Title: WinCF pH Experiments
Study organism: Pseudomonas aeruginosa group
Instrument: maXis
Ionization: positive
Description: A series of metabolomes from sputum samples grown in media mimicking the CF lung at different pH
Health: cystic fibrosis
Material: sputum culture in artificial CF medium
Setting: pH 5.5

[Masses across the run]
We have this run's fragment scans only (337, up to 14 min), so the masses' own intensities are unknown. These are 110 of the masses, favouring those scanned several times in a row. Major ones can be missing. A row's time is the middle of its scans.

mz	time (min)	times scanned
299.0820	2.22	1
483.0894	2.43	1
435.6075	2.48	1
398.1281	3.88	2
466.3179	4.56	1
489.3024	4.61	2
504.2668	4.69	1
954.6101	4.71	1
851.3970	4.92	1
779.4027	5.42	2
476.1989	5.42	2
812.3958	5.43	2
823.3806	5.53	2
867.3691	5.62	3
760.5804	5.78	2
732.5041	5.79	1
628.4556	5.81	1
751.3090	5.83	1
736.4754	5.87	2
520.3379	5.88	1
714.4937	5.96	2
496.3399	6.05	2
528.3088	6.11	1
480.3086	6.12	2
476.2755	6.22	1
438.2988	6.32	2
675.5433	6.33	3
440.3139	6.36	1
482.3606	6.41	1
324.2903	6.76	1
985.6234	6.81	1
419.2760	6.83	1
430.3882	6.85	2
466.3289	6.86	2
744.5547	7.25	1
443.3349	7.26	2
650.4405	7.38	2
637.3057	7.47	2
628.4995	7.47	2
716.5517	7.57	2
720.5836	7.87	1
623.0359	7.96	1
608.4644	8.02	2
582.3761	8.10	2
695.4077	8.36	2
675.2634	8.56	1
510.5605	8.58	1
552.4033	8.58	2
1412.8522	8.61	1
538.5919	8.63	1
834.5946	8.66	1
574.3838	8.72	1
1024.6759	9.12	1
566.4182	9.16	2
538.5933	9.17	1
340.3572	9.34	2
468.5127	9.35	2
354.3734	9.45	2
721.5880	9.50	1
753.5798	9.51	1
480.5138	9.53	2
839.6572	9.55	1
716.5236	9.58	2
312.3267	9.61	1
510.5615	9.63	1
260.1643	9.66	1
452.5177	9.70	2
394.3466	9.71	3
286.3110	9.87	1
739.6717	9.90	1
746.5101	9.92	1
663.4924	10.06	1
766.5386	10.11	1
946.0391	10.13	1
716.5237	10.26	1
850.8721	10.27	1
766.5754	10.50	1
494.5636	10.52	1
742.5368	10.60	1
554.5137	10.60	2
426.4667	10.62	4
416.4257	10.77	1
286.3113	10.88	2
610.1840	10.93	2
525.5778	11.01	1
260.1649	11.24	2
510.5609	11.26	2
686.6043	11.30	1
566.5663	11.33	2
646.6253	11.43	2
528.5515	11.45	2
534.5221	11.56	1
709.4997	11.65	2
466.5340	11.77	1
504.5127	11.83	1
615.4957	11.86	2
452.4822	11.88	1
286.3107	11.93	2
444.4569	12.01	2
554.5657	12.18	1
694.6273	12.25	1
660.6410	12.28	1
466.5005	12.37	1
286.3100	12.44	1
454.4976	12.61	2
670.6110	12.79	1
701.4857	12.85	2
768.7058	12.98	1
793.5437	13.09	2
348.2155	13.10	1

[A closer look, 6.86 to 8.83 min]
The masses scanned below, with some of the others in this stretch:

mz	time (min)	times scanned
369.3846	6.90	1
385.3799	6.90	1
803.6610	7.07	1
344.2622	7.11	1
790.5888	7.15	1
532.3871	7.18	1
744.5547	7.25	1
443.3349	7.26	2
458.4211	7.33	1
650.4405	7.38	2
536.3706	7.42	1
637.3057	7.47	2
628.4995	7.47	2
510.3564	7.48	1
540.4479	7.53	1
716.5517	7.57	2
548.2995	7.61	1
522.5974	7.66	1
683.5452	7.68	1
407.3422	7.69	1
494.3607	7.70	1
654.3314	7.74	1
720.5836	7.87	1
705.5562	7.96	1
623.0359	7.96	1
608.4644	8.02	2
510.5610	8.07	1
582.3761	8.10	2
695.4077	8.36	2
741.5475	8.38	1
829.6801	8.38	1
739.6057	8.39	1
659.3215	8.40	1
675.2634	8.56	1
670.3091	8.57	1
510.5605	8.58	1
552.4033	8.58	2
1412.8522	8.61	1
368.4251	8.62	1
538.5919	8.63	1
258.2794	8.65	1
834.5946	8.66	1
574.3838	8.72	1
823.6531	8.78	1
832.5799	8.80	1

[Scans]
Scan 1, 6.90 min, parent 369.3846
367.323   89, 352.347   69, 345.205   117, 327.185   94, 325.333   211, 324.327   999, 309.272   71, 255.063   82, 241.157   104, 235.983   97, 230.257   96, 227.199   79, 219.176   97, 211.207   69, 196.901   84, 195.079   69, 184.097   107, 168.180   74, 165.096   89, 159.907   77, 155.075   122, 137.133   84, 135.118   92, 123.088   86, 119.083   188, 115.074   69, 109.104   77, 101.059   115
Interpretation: Best ion formula, uncertain: C23H49N2O+.
Structure candidates for C23H48N2O [M+H]+, most likely first: Stearamidopropyl dimethylamine, CCCCCCCCCCCCCCCCCC(=O)NCCCN(C)C, p=0.28 | N-[3-(dimethylamino)propyl]-16-methylheptadecanamide, CC(C)CCCCCCCCCCCCCCC(=O)NCCCN(C)C, p=0.08 | not listed, p=0.64
Peak formulas, by exact mass: 135.118 C10H15+ | 137.133 C10H17+ | 324.327 C21H42NO+ (C2H7N lost)

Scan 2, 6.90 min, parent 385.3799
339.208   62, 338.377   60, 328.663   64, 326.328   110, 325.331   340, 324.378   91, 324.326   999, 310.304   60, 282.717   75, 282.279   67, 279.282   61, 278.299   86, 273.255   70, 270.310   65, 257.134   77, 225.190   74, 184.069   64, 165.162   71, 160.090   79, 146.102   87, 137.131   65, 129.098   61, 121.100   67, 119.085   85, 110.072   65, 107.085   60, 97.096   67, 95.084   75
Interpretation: Fragments with one fitting formula: 119.085 C9H11+, 107.085 C8H11+. No confident formula. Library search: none.

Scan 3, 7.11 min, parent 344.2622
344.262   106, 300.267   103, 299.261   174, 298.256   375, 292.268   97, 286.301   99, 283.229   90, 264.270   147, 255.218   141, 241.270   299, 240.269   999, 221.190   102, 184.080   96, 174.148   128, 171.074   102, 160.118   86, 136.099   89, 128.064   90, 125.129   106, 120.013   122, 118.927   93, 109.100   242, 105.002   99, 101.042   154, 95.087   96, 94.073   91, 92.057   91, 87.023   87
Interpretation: Precursor loses CH2O2 to 298.256. Fragments with one fitting formula: 109.100 C8H13+. Formula candidates: C19H38NO2S+, score 0.22. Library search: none.

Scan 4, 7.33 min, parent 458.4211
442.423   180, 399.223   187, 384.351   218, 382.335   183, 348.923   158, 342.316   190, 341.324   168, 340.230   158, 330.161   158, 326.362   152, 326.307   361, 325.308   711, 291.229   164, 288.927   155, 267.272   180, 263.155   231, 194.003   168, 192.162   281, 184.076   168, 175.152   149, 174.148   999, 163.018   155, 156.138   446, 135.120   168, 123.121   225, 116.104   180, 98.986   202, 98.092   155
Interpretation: Best ion formula, uncertain: C27H56NO4+.

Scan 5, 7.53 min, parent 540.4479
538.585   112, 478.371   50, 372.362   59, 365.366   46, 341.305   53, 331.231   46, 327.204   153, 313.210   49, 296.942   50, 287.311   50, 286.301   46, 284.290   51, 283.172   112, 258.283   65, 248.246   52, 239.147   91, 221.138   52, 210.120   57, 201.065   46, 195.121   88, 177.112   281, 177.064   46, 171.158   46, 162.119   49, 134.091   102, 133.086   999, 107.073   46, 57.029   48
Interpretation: Likely formula C28H58O8 ([M+NH4]+, ion C28H62NO8+). Likely class: Organooxygen compounds.
Structure candidates for C28H58O8 [M+NH4]+, most likely first: CCCCCCCCCCCCCCOCCOCCOCCOCCOCCOCCOCCO, p=0.45 | CC(C)(C)OCCCCCCCCCCCCOCCOCCOCCOCCOCCOCCO, p=0.05 | not listed, p=0.50
Peak formulas, by exact mass: 239.147 C10H23O6+ | 478.371 C25H52NO7+

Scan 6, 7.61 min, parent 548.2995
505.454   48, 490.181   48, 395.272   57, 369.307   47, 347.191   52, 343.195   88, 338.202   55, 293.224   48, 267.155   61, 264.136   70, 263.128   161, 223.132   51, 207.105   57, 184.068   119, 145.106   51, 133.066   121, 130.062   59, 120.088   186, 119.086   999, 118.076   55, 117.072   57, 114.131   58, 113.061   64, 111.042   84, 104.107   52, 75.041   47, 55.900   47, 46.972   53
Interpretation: Fragments with one fitting formula: 119.086 C9H11+, 104.107 C5H14NO+. No confident formula. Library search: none.

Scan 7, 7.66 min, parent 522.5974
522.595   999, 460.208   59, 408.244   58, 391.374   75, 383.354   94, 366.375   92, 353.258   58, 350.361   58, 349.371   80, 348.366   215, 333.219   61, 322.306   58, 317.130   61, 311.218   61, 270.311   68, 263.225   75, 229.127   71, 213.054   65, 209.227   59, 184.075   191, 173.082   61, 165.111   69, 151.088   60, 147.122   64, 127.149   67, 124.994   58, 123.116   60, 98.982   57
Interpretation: Fragments with one fitting formula: 123.116 C9H15+. No confident formula. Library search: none.

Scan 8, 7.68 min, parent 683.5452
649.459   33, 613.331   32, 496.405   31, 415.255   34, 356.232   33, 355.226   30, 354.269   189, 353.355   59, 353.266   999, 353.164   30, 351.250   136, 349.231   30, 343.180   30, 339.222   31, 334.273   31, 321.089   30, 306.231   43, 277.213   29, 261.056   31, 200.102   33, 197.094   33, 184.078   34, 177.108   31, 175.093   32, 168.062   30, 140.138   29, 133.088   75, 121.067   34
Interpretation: Best ion formula, uncertain: C38H76NaO8+. A better scan would help confirm this.

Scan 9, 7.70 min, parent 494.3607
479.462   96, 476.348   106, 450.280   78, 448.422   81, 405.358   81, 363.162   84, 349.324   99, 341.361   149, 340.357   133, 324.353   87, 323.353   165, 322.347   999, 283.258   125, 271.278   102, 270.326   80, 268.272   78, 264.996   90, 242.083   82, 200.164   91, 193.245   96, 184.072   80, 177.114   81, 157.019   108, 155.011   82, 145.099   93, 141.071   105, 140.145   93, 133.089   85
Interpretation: Best ion formula, uncertain: C25H53NO6P+.
Peak formulas, by exact mass: 155.011 C3H8O5P+ | 184.072 C5H15NO4P+ | 200.164 C11H22NO2+ | 322.347 C22H44N+ | 340.357 C22H46NO+ | 476.348 C25H51NO5P+ (H2O lost)

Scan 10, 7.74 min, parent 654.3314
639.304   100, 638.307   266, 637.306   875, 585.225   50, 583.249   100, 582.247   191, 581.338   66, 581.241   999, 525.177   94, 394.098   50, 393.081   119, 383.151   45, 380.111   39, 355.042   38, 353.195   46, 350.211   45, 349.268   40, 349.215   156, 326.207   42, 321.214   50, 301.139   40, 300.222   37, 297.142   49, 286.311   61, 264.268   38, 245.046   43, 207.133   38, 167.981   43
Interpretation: Best ion formula, uncertain: C33H54NO8P2+. The call may need more than this one scan.
Structure candidates for C33H50O8P2 [M+NH4]+, most likely first: CC(C)(C)c1ccc(OP2(=O)OCC3(CO2)COP(=O)(Oc2ccc(C(C)(C)C)cc2C(C)(C)C)OC3)c(C(C)(C)C)c1, p=0.34 | not listed, p=0.66
Peak formulas, by exact mass: 286.311 C18H40NO+ | 326.207 C14H33NO5P+ | 383.151 C19H29O4P2+ | 394.098 C18H22NO5P2+ | 525.177 C25H35O8P2+ | 581.241 C29H43O8P2+ (C4H11N lost) | 637.306 C33H51O8P2+ (NH3 lost)

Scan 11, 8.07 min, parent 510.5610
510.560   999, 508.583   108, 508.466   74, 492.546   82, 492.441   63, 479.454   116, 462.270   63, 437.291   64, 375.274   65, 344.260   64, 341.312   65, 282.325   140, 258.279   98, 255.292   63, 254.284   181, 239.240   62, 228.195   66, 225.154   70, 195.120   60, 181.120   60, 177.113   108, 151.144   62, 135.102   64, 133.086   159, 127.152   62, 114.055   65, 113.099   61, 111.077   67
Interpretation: Best ion formula, uncertain: C34H72NO+.

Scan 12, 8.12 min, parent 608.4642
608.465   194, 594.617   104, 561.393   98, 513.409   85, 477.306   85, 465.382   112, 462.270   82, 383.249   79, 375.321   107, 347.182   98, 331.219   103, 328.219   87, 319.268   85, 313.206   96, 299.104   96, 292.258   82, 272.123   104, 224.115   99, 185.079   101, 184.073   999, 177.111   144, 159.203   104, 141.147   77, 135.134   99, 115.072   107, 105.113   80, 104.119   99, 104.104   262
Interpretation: Likely formula C32H66NO7P ([M+H]+, ion C32H67NO7P+).
Peak formulas, by exact mass: 184.073 C5H15NO4P+ | 513.409 C30H58O4P+ | 608.465 C32H67NO7P+ (precursor)

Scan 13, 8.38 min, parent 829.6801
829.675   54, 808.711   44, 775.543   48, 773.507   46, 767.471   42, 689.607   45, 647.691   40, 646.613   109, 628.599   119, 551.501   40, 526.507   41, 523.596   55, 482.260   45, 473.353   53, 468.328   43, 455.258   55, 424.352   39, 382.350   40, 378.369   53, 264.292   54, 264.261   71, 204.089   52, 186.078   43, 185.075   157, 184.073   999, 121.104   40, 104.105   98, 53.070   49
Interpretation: Best ion formula, uncertain: C47H94N2O7P+.
Peak formulas, by exact mass: 184.073 C5H15NO4P+ | 473.353 C25H50N2O4P+ | 551.501 C35H67O4+ | 646.613 C42H80NO3+ | 829.675 C47H94N2O7P+ (precursor)

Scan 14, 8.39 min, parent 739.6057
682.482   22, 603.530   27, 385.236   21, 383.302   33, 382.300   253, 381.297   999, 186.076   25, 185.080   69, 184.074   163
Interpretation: Composition C42H84NaO8+; not identified further.

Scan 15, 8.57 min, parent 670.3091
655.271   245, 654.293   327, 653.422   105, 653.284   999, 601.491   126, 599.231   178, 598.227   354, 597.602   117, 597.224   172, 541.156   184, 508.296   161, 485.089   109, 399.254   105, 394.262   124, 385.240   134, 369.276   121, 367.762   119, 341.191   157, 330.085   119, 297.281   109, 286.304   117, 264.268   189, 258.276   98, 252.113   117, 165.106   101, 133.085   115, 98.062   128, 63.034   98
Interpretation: Precursor loses NH3 to 653.284. Formula candidates: C38H44N3O8+, score 0.14. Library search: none.

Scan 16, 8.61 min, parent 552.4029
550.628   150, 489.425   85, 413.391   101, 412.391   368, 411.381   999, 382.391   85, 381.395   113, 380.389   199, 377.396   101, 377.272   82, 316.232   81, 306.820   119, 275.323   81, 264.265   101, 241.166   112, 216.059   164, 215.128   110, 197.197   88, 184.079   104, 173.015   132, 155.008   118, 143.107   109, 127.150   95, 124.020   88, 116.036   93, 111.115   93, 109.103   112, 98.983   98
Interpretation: Best ion formula, uncertain: C28H59NO7P+.
Peak formulas, by exact mass: 143.107 C8H15O2+ | 215.128 C11H19O4+ | 380.389 C25H50NO+ | 411.381 C26H51O3+

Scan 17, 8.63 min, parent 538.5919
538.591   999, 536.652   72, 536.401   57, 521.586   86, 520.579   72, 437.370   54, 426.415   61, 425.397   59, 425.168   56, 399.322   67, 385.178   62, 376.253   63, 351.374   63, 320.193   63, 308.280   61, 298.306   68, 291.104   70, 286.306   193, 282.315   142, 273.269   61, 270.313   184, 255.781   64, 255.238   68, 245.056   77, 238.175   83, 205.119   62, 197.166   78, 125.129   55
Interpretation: Best ion formula, uncertain: C36H76NO+.

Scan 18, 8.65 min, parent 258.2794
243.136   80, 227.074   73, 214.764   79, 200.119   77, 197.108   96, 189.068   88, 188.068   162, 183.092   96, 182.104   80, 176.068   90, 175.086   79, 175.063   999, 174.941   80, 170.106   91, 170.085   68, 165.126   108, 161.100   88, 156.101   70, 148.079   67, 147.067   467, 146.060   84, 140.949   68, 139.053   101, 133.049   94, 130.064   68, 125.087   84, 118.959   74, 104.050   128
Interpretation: Best ion formula, uncertain: C16H36NO+. Much of the strong signal is not assigned to this ion.

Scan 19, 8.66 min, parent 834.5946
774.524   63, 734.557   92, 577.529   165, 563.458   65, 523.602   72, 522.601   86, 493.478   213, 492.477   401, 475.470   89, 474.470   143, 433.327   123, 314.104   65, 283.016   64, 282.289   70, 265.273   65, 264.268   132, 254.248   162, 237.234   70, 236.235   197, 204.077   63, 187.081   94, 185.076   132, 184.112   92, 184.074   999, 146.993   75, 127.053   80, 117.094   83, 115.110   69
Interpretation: Tentatively the lipid PC 40:6 (C48H84NO8P, [M+H]+). A better scan would help confirm this.
Peak formulas, by exact mass: 127.053 C10H7+ | 184.074 C5H15NO4P+ | 184.112 C13H14N+ | 204.077 C8H15NO3P+ | 254.248 C16H32NO+ | 264.268 C18H34N+ | 283.016 C15H8O4P+ | 492.477 C32H62NO2+ | 493.478 C36H61+ | 563.458 C35H64O3P+ | 577.529 C34H74O4P+

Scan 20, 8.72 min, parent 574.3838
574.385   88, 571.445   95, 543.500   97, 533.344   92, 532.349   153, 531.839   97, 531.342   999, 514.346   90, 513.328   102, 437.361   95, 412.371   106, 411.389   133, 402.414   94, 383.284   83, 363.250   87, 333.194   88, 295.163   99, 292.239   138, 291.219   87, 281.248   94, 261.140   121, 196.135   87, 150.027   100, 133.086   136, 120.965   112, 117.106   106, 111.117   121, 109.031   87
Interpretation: Best ion formula, uncertain: C28H58NNaO7P+.
Peak formulas, by exact mass: 111.117 C8H15+ | 281.248 C18H33O2+ | 513.328 C26H51NaO6P+ (C2H7NO lost) | 531.342 C26H53NaO7P+ (C2H5N lost) | 574.385 C28H58NNaO7P+ (precursor)

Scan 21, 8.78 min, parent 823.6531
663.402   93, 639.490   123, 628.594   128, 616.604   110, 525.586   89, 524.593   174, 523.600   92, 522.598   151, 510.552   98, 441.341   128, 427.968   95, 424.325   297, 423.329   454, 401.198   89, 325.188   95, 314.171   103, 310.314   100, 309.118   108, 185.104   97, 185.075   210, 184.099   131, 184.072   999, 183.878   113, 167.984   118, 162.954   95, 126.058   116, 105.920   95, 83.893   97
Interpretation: Tentatively the lipid PS O-38:0 (C44H88NO9P, [M+NH4]+).
Peak formulas, by exact mass: 162.954 C2N2O5P+ | 184.072 C5H15NO4P+ | 184.099 C12H12N2+• | 185.104 C5H18N2O3P+ | 314.171 C12H29NO6P+ | 325.188 C13H30N2O5P+ | 522.598 C36H76N+ | 616.604 C41H78NO2+

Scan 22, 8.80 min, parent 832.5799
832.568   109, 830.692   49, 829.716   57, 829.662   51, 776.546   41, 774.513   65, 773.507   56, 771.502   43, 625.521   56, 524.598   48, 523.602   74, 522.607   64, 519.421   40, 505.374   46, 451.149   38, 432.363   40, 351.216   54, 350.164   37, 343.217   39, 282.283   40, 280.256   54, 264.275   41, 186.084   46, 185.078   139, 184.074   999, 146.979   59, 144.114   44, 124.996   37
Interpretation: Likely the lipid PC 40:7 (C48H82NO8P, [M+H]+).
Peak formulas, by exact mass: 184.074 C5H15NO4P+ | 351.216 C20H31O5+ | 625.521 C41H69O4+ | 773.507 C45H74O8P+ (C3H9N lost)

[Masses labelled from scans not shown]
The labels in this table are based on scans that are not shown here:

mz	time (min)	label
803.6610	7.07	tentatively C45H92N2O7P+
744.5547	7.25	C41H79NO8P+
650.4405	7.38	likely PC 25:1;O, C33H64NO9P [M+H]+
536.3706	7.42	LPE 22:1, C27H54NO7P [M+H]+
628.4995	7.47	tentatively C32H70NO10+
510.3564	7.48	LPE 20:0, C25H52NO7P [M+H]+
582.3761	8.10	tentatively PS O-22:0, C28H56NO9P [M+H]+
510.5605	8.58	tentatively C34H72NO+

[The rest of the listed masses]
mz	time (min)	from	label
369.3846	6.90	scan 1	tentatively C23H49N2O+
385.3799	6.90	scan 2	unknown
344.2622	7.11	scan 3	unknown
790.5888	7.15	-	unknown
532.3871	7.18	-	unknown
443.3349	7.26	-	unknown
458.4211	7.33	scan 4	tentatively C27H56NO4+
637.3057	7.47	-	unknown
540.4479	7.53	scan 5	probably C28H58O8 [M+NH4]+
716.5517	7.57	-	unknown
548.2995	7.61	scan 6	unknown
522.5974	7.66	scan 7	unknown
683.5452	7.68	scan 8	tentatively C38H76NaO8+
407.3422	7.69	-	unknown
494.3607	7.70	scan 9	tentatively C25H53NO6P+
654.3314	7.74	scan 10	tentatively C33H54NO8P2+
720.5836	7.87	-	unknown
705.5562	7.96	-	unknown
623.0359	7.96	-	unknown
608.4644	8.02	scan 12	probably C32H66NO7P [M+H]+
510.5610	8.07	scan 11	tentatively C34H72NO+
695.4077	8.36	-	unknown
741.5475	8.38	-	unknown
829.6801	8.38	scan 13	tentatively C47H94N2O7P+
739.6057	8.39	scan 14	C42H84NaO8+
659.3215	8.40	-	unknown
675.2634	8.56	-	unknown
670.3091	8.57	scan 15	unknown
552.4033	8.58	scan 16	tentatively C28H59NO7P+
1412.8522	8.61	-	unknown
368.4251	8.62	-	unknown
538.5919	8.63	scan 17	tentatively C36H76NO+
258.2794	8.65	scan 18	tentatively C16H36NO+ (the spectrum may be mixed)
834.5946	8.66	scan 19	tentatively PC 40:6, C48H84NO8P [M+H]+
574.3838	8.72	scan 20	tentatively C28H58NNaO7P+
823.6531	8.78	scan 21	tentatively PS O-38:0, C44H88NO9P [M+NH4]+
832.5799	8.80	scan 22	likely PC 40:7, C48H82NO8P [M+H]+